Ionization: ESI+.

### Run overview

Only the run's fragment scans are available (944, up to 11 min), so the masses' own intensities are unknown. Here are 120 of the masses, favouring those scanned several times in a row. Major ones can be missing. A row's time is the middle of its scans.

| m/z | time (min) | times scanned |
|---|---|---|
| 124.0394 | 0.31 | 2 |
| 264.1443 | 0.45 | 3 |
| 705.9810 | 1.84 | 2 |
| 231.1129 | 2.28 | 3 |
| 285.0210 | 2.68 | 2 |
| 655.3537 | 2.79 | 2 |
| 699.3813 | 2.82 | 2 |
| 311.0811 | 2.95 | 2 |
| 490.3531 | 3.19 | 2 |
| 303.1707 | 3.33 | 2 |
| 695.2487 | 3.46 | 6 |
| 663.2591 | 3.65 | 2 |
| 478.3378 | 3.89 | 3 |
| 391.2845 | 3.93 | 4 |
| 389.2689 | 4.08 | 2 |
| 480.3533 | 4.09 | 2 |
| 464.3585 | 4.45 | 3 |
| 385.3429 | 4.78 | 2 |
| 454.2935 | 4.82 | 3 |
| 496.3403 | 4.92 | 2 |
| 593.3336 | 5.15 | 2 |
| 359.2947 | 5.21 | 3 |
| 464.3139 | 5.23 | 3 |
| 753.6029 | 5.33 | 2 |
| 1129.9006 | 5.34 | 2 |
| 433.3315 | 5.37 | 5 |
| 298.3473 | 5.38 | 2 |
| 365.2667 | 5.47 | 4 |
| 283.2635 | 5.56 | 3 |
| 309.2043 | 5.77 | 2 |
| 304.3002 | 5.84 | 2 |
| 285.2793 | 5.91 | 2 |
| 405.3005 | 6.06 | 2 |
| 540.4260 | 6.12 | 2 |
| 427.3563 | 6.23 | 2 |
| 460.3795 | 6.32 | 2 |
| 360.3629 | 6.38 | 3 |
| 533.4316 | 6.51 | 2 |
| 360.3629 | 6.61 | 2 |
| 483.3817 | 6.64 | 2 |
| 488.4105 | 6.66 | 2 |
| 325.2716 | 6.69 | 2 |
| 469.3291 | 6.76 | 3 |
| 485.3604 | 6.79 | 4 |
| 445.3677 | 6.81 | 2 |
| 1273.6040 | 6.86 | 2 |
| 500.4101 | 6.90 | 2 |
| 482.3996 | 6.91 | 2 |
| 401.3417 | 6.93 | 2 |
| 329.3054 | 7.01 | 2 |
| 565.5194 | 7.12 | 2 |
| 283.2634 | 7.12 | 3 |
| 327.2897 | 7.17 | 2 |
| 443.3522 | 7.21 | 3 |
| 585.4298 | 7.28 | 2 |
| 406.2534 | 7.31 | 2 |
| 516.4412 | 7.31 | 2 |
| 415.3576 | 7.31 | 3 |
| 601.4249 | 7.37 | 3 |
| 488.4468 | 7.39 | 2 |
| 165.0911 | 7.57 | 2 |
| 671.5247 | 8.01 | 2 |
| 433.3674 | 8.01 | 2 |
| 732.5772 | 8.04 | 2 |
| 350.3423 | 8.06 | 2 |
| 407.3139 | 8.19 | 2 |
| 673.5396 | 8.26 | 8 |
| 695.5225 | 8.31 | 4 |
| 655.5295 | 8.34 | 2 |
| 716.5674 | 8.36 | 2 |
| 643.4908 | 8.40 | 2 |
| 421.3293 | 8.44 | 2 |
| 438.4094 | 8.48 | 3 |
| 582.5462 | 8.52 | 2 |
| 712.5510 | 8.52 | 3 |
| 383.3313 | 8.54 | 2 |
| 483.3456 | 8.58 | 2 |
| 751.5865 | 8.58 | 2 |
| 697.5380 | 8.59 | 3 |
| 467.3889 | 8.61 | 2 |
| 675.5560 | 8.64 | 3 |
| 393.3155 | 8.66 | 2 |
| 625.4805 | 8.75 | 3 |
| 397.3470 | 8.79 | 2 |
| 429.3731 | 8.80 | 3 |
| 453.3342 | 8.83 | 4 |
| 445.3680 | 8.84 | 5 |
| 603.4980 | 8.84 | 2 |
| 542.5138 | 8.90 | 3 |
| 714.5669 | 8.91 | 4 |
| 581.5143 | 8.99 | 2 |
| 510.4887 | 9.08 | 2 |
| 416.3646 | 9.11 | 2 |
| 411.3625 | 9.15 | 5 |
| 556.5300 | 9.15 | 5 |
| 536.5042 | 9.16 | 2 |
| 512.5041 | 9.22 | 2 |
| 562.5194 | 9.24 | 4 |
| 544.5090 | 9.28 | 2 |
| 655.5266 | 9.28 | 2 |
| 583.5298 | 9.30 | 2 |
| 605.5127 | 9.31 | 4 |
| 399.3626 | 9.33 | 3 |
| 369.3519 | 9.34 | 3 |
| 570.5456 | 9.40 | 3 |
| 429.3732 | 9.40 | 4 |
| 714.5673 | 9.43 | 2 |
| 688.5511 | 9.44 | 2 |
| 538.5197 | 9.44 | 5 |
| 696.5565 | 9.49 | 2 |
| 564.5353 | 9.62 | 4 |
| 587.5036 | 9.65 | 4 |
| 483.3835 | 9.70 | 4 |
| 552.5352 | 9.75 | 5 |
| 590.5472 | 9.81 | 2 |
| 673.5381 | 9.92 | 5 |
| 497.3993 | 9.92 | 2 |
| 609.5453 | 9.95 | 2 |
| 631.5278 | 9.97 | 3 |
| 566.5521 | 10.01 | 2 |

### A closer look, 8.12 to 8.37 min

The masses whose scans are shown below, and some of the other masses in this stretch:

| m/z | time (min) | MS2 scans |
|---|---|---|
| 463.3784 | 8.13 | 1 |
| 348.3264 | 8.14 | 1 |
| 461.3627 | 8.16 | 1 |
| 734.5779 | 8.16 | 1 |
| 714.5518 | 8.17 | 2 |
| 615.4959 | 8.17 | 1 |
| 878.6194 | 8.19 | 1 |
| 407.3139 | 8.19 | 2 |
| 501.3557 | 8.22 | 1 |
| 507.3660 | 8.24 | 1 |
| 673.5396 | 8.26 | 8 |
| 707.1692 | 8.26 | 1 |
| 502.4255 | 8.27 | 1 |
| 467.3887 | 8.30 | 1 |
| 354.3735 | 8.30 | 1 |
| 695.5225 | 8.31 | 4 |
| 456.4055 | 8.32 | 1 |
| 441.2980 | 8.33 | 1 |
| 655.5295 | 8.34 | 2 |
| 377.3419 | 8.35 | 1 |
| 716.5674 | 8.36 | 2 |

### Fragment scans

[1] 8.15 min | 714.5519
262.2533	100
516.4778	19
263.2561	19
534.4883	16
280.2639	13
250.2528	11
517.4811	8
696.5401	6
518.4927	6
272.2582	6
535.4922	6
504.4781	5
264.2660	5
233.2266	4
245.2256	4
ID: Tentatively the lipid HexCer 34:2;O3 (C40H75NO9, [M+H]+).
Peaks: 696.5401 = C40H74NO8+ (H2O lost); 534.4883 = C34H64NO3+; 518.4927 = C34H64NO2+; 516.4778 = C34H62NO2+; 504.4781 = C33H62NO2+; 280.2639 = C18H34NO+; 272.2582 = C16H34NO2+; 262.2533 = C18H32N+; 250.2528 = C17H32N+; 245.2256 = C18H29+; 233.2266 = C17H29+

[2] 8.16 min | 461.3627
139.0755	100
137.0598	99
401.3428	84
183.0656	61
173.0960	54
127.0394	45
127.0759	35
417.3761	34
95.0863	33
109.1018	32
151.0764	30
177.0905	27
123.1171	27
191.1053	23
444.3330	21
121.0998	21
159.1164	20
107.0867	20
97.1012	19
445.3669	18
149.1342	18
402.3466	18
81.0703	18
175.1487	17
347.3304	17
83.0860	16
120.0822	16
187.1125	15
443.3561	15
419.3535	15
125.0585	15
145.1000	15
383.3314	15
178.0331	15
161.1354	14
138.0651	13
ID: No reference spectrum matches. No confident formula. Fragments with one fitting formula: 139.0755 C8H11O2+, 137.0598 C8H9O2+, 127.0759 C7H11O2+, 127.0394 C6H7O3+, 123.1171 C9H15+, 97.1012 C7H13+, 83.0860 C6H11+, 81.0703 C6H9+.

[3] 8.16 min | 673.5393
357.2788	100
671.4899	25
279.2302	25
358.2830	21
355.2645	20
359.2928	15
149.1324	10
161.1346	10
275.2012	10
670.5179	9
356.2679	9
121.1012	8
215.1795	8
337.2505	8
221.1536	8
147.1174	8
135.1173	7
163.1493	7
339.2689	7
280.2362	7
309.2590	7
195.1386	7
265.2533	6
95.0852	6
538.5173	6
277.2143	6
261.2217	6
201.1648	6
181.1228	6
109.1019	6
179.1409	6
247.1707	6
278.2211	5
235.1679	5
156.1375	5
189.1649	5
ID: Tentative composition C42H73O6+. This scan alone may not settle the call.
Peaks: 357.2788 = C24H37O2+; 339.2689 = C24H35O+; 275.2012 = C18H27O2+; 265.2533 = C18H33O+; 261.2217 = C18H29O+; 221.1536 = C14H21O2+; 215.1795 = C16H23+; 201.1648 = C15H21+; 195.1386 = C12H19O2+; 189.1649 = C14H21+; 181.1228 = C11H17O2+; 149.1324 = C11H17+; 147.1174 = C11H15+; 135.1173 = C10H15+; 121.1012 = C9H13+; 109.1019 = C8H13+; 95.0852 = C7H11+

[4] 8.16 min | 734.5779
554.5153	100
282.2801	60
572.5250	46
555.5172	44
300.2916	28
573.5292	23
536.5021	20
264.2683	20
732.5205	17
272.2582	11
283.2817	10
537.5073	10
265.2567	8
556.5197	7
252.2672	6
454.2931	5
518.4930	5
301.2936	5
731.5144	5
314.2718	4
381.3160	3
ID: Ion C40H80NO10+, likely [M+H]+ of C40H79NO10; structure open. Likely class: Sphingolipids.
Peaks: 572.5250 = C34H70NO5+; 554.5153 = C34H68NO4+; 282.2801 = C18H36NO+; 272.2582 = C16H34NO2+; 264.2683 = C18H34N+

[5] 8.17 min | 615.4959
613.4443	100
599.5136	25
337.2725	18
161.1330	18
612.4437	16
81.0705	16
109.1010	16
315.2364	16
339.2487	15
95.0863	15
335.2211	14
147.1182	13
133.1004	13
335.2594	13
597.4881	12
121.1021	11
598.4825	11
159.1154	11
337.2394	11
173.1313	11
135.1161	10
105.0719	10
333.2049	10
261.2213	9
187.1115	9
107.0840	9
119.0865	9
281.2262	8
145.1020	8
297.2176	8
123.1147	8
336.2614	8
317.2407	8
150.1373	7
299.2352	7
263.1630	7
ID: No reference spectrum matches. No confident formula. Fragments with one fitting formula: 161.1330 C12H17+, 109.1010 C8H13+.

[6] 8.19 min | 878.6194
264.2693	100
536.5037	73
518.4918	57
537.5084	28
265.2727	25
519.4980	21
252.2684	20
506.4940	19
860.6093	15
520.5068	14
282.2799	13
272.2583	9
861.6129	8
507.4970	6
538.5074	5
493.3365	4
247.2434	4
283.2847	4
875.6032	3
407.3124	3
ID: Tentatively the lipid Hex2Cer 34:1;O3 (C46H87NO14, [M+H]+).
Peaks: 860.6093 = C46H86NO13+ (H2O lost); 536.5037 = C34H66NO3+; 506.4940 = C33H64NO2+; 493.3365 = C25H49O9+; 282.2799 = C18H36NO+; 272.2583 = C16H34NO2+; 264.2693 = C18H34N+; 252.2684 = C17H34N+

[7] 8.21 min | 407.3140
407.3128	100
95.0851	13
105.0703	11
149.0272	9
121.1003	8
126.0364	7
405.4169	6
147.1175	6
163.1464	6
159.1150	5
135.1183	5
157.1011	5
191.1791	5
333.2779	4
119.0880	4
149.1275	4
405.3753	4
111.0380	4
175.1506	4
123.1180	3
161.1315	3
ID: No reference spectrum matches. No confident formula. Fragments with one fitting formula: 157.1011 C12H13+, 105.0703 C8H9+, 95.0851 C7H11+.

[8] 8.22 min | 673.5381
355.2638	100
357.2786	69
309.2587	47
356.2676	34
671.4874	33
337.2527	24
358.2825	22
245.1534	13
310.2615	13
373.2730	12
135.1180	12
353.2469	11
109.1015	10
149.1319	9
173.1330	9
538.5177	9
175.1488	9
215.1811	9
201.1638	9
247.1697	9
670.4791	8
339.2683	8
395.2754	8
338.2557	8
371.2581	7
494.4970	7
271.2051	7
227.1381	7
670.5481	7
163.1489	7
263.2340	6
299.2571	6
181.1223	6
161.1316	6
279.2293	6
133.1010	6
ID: Likely CCCCCCCCC=CCCCCCCCC(=O)OC1CCC2(C)C(C1)CC(O)C1C2CC(O)C2(C)C(C(C)CCC(=O)O)CCC12 or a close isomer (C42H72O6, [M+H]+).
Peaks: 373.2730 = C24H37O3+; 371.2581 = C24H35O3+; 357.2786 = C24H37O2+; 355.2638 = C24H35O2+; 353.2469 = C24H33O2+; 339.2683 = C24H35O+; 337.2527 = C24H33O+; 309.2587 = C23H33+; 271.2051 = C19H27O+; 247.1697 = C16H23O2+; 245.1534 = C16H21O2+; 201.1638 = C15H21+; 181.1223 = C11H17O2+; 175.1488 = C13H19+; 173.1330 = C13H17+; 163.1489 = C12H19+; 161.1316 = C12H17+; 149.1319 = C11H17+; 133.1010 = C10H13+; 109.1015 = C8H13+
Ranked candidates for C42H72O6 [M+H]+: CCCCCCCCC=CCCCCCCCC(=O)OC1CCC2(C)C(C1)CC(O)C1C2CC(O)C2(C)C(C(C)CCC(=O)O)CCC12: 0.08; CCCCCCC(O)CC=CCCCCCCCC(=O)OC1CCC2(C)C(CCC3C2CC(O)C2(C)C(C(C)CCC(=O)O)CCC32)C1 (in silico): 0.03; not listed: 0.89

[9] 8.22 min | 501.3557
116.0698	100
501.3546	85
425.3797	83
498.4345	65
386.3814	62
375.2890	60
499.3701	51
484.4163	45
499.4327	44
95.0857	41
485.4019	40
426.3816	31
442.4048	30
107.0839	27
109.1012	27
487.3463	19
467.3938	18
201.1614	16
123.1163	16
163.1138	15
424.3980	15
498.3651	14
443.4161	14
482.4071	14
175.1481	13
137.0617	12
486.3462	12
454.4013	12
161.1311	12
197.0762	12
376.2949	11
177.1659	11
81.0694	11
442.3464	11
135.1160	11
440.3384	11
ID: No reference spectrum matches. No confident formula. Fragments with one fitting formula: 109.1012 C8H13+, 95.0857 C7H11+.

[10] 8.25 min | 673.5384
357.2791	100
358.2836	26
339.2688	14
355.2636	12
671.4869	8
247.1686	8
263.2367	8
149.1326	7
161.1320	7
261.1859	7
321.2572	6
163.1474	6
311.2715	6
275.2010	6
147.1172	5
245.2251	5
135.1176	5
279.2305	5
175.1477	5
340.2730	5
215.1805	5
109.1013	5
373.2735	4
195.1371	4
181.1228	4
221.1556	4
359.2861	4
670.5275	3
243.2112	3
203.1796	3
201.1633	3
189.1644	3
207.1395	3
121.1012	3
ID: Tentative composition C42H73O6+.
Peaks: 373.2735 = C24H37O3+; 357.2791 = C24H37O2+; 355.2636 = C24H35O2+; 339.2688 = C24H35O+; 321.2572 = C24H33+; 275.2010 = C18H27O2+; 263.2367 = C18H31O+; 261.1859 = C17H25O2+; 247.1686 = C16H23O2+; 215.1805 = C16H23+; 195.1371 = C12H19O2+; 175.1477 = C13H19+; 163.1474 = C12H19+; 161.1320 = C12H17+; 149.1326 = C11H17+; 147.1172 = C11H15+; 135.1176 = C10H15+; 109.1013 = C8H13+
Ranked candidates for C42H72O6 [M+H]+: CCCCCCC(O)CC=CCCCCCCCC(=O)OC1CCC2(C)C(CCC3C2CC(O)C2(C)C(C(C)CCC(=O)O)CCC32)C1 (in silico): 0.07; CCCCCCC(O)CC=CCCCCCCCC(=O)OC1CCC2(C)C(C1)CC(O)C1C2CCC2(C)C(C(C)CCC(=O)O)CCC12 (in silico): 0.04; not listed: 0.89

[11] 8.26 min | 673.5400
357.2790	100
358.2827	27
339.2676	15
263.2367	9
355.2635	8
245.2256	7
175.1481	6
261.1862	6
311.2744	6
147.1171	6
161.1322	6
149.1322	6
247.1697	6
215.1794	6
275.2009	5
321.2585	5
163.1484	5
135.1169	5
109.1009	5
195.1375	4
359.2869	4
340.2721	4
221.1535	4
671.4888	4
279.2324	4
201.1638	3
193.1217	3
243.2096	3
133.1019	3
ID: Level 3: related to *OC1CCC2(C)C(C1)CC(O)C1C2CC(O)C2(C)C(C(C)CCC(=O)O)CCC12 with * = one 18:2 acyl chain, with +H2 (+2.0157 Da). (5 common, 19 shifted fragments) Ion C42H73O6+, neutral C42H72O6. Likely change: two more hydrogens (a reduced form). Treat the relationship as a lead only.
Peaks: 357.2790 = C24H37O2+; 355.2635 = C24H35O2+; 339.2676 = C24H35O+; 321.2585 = C24H33+; 279.2324 = C18H31O2+; 275.2009 = C18H27O2+; 263.2367 = C18H31O+; 247.1697 = C16H23O2+; 245.2256 = C18H29+; 221.1535 = C14H21O2+; 215.1794 = C16H23+; 201.1638 = C15H21+; 175.1481 = C13H19+; 163.1484 = C12H19+; 161.1322 = C12H17+; 149.1322 = C11H17+; 147.1171 = C11H15+

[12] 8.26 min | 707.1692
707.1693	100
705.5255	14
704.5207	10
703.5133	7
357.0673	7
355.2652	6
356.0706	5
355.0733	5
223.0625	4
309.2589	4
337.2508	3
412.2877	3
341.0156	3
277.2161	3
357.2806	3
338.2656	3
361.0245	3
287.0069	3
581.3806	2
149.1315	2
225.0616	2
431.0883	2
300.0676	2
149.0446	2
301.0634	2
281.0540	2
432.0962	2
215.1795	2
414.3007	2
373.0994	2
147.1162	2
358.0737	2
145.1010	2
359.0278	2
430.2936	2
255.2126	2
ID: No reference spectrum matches. No confident formula. Fragments with one fitting formula: 149.0446 C5H9O5+, 145.1010 C11H13+.

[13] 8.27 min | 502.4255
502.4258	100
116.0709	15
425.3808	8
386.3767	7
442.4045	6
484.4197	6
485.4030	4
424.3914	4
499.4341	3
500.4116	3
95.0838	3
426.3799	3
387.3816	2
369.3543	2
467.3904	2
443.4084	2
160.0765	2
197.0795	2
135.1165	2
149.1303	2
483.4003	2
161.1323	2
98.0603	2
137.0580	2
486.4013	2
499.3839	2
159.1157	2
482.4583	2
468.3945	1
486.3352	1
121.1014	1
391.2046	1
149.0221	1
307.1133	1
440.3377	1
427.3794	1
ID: Tentative composition C32H56NO3+.

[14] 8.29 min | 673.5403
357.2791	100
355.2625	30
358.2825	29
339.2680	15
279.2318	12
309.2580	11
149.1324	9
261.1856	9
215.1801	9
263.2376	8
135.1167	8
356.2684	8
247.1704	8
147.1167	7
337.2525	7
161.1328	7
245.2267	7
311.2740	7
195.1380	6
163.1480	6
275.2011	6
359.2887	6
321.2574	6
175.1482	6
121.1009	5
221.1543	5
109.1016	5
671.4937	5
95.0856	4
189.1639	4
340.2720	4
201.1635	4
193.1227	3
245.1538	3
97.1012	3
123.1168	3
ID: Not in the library, but it fragments like *OC1CCC2(C)C(C1)CC(O)C1C2CC(O)C2(C)C(C(C)CCC(=O)O)CCC12 with * = one 18:2 acyl chain offset by +2.0157 = +H2. (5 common, 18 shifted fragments) That gives C42H72O6 ([M+H]+). Treat the relationship as a lead only.
Peaks: 357.2791 = C24H37O2+; 355.2625 = C24H35O2+; 339.2680 = C24H35O+; 337.2525 = C24H33O+; 321.2574 = C24H33+; 279.2318 = C18H31O2+; 275.2011 = C18H27O2+; 263.2376 = C18H31O+; 261.1856 = C17H25O2+; 245.2267 = C18H29+; 245.1538 = C16H21O2+; 221.1543 = C14H21O2+; 215.1801 = C16H23+; 201.1635 = C15H21+; 189.1639 = C14H21+; 175.1482 = C13H19+; 163.1480 = C12H19+; 161.1328 = C12H17+; 149.1324 = C11H17+; 147.1167 = C11H15+

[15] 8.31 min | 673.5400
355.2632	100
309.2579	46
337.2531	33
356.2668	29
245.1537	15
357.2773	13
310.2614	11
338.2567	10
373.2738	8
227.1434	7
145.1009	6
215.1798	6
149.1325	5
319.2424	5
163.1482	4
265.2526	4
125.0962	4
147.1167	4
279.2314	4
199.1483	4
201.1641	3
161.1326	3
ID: Ion C42H73O6+, likely [M+H]+ of C42H72O6; structure open. Likely class: Steroids and steroid derivatives.
Peaks: 373.2738 = C24H37O3+; 355.2632 = C24H35O2+; 337.2531 = C24H33O+; 319.2424 = C24H31+; 309.2579 = C23H33+; 245.1537 = C16H21O2+; 227.1434 = C16H19O+; 215.1798 = C16H23+; 163.1482 = C12H19+; 149.1325 = C11H17+; 145.1009 = C11H13+
Ranked candidates for C42H72O6 [M+H]+: CCCCCCC(O)CCCCCCCCCCC(=O)OC1CCC2(C)C(CCC3C2CC(=O)C2(C)C(C(C)CCC(=O)O)CCC32)C1 (in silico): 0.09; CCCCCCCCC=CCCCCCCCC(=O)OC1CCC2(C)C(C1)CC(O)C1C2CC(O)C2(C)C(C(C)CCC(=O)O)CCC12: 0.07; not listed: 0.84

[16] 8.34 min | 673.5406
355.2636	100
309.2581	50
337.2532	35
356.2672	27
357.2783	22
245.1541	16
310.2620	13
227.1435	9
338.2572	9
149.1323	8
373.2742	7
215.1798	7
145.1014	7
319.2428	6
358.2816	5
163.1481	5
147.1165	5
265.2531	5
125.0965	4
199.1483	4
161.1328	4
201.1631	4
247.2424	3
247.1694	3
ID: Ion C42H73O6+, likely [M+H]+ of C42H72O6; structure open. Likely class: Steroids and steroid derivatives.
Peaks: 373.2742 = C24H37O3+; 357.2783 = C24H37O2+; 355.2636 = C24H35O2+; 337.2532 = C24H33O+; 319.2428 = C24H31+; 309.2581 = C23H33+; 265.2531 = C18H33O+; 245.1541 = C16H21O2+; 227.1435 = C16H19O+; 215.1798 = C16H23+; 199.1483 = C15H19+; 163.1481 = C12H19+; 149.1323 = C11H17+; 147.1165 = C11H15+; 145.1014 = C11H13+; 125.0965 = C8H13O+
Ranked candidates for C42H72O6 [M+H]+: CCCCCCC(O)CCCCCCCCCCC(=O)OC1CCC2(C)C(CCC3C2CC(=O)C2(C)C(C(C)CCC(=O)O)CCC32)C1 (in silico): 0.09; CCCCCCCCC=CCCCCCCCC(=O)OC1CCC2(C)C(C1)CC(O)C1C2CC(O)C2(C)C(C(C)CCC(=O)O)CCC12: 0.07; not listed: 0.84

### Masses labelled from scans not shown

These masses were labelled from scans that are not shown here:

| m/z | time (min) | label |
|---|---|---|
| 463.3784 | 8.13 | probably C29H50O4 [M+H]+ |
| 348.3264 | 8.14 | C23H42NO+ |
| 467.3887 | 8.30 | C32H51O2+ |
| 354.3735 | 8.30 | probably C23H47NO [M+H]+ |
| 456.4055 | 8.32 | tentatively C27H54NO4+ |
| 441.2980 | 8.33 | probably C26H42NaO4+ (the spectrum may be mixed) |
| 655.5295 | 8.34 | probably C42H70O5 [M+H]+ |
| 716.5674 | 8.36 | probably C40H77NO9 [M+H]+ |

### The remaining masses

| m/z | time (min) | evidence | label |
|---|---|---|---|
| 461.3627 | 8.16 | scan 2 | unassigned |
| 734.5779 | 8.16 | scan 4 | probably C40H79NO10 [M+H]+ |
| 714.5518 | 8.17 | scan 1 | tentatively HexCer 34:2;O3, C40H75NO9 [M+H]+ |
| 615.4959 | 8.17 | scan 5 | unassigned |
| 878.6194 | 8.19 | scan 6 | tentatively Hex2Cer 34:1;O3, C46H87NO14 [M+H]+ |
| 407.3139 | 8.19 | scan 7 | unassigned |
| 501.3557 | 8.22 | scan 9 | unassigned |
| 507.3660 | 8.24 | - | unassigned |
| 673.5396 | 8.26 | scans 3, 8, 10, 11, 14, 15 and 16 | likely CCCCCCCCC=CCCCCCCCC(=O)OC1CCC2(C)C(C1)CC(O)C1C2CC(O)C2(C)C(C(C)CCC(=O)O)CCC12 or an isomer, C42H72O6 [M+H]+ |
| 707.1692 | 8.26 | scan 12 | unassigned |
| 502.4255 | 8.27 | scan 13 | tentatively C32H56NO3+ |
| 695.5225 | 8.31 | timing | probably [M+Na]+ of the molecule that gives 673.5396 (C42H72O6) |
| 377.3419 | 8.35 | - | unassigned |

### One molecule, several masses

- At 8.26 min, 2 masses probably come from one molecule, likely CCCCCCCCC=CCCCCCCCC(=O)OC1CCC2(C)C(C1)CC(O)C1C2CC(O)C2(C)C(C(C)CCC(=O)O)CCC12 or an isomer (C42H72O6): 673.5396 [M+H]+ and 695.5225 [M+Na]+.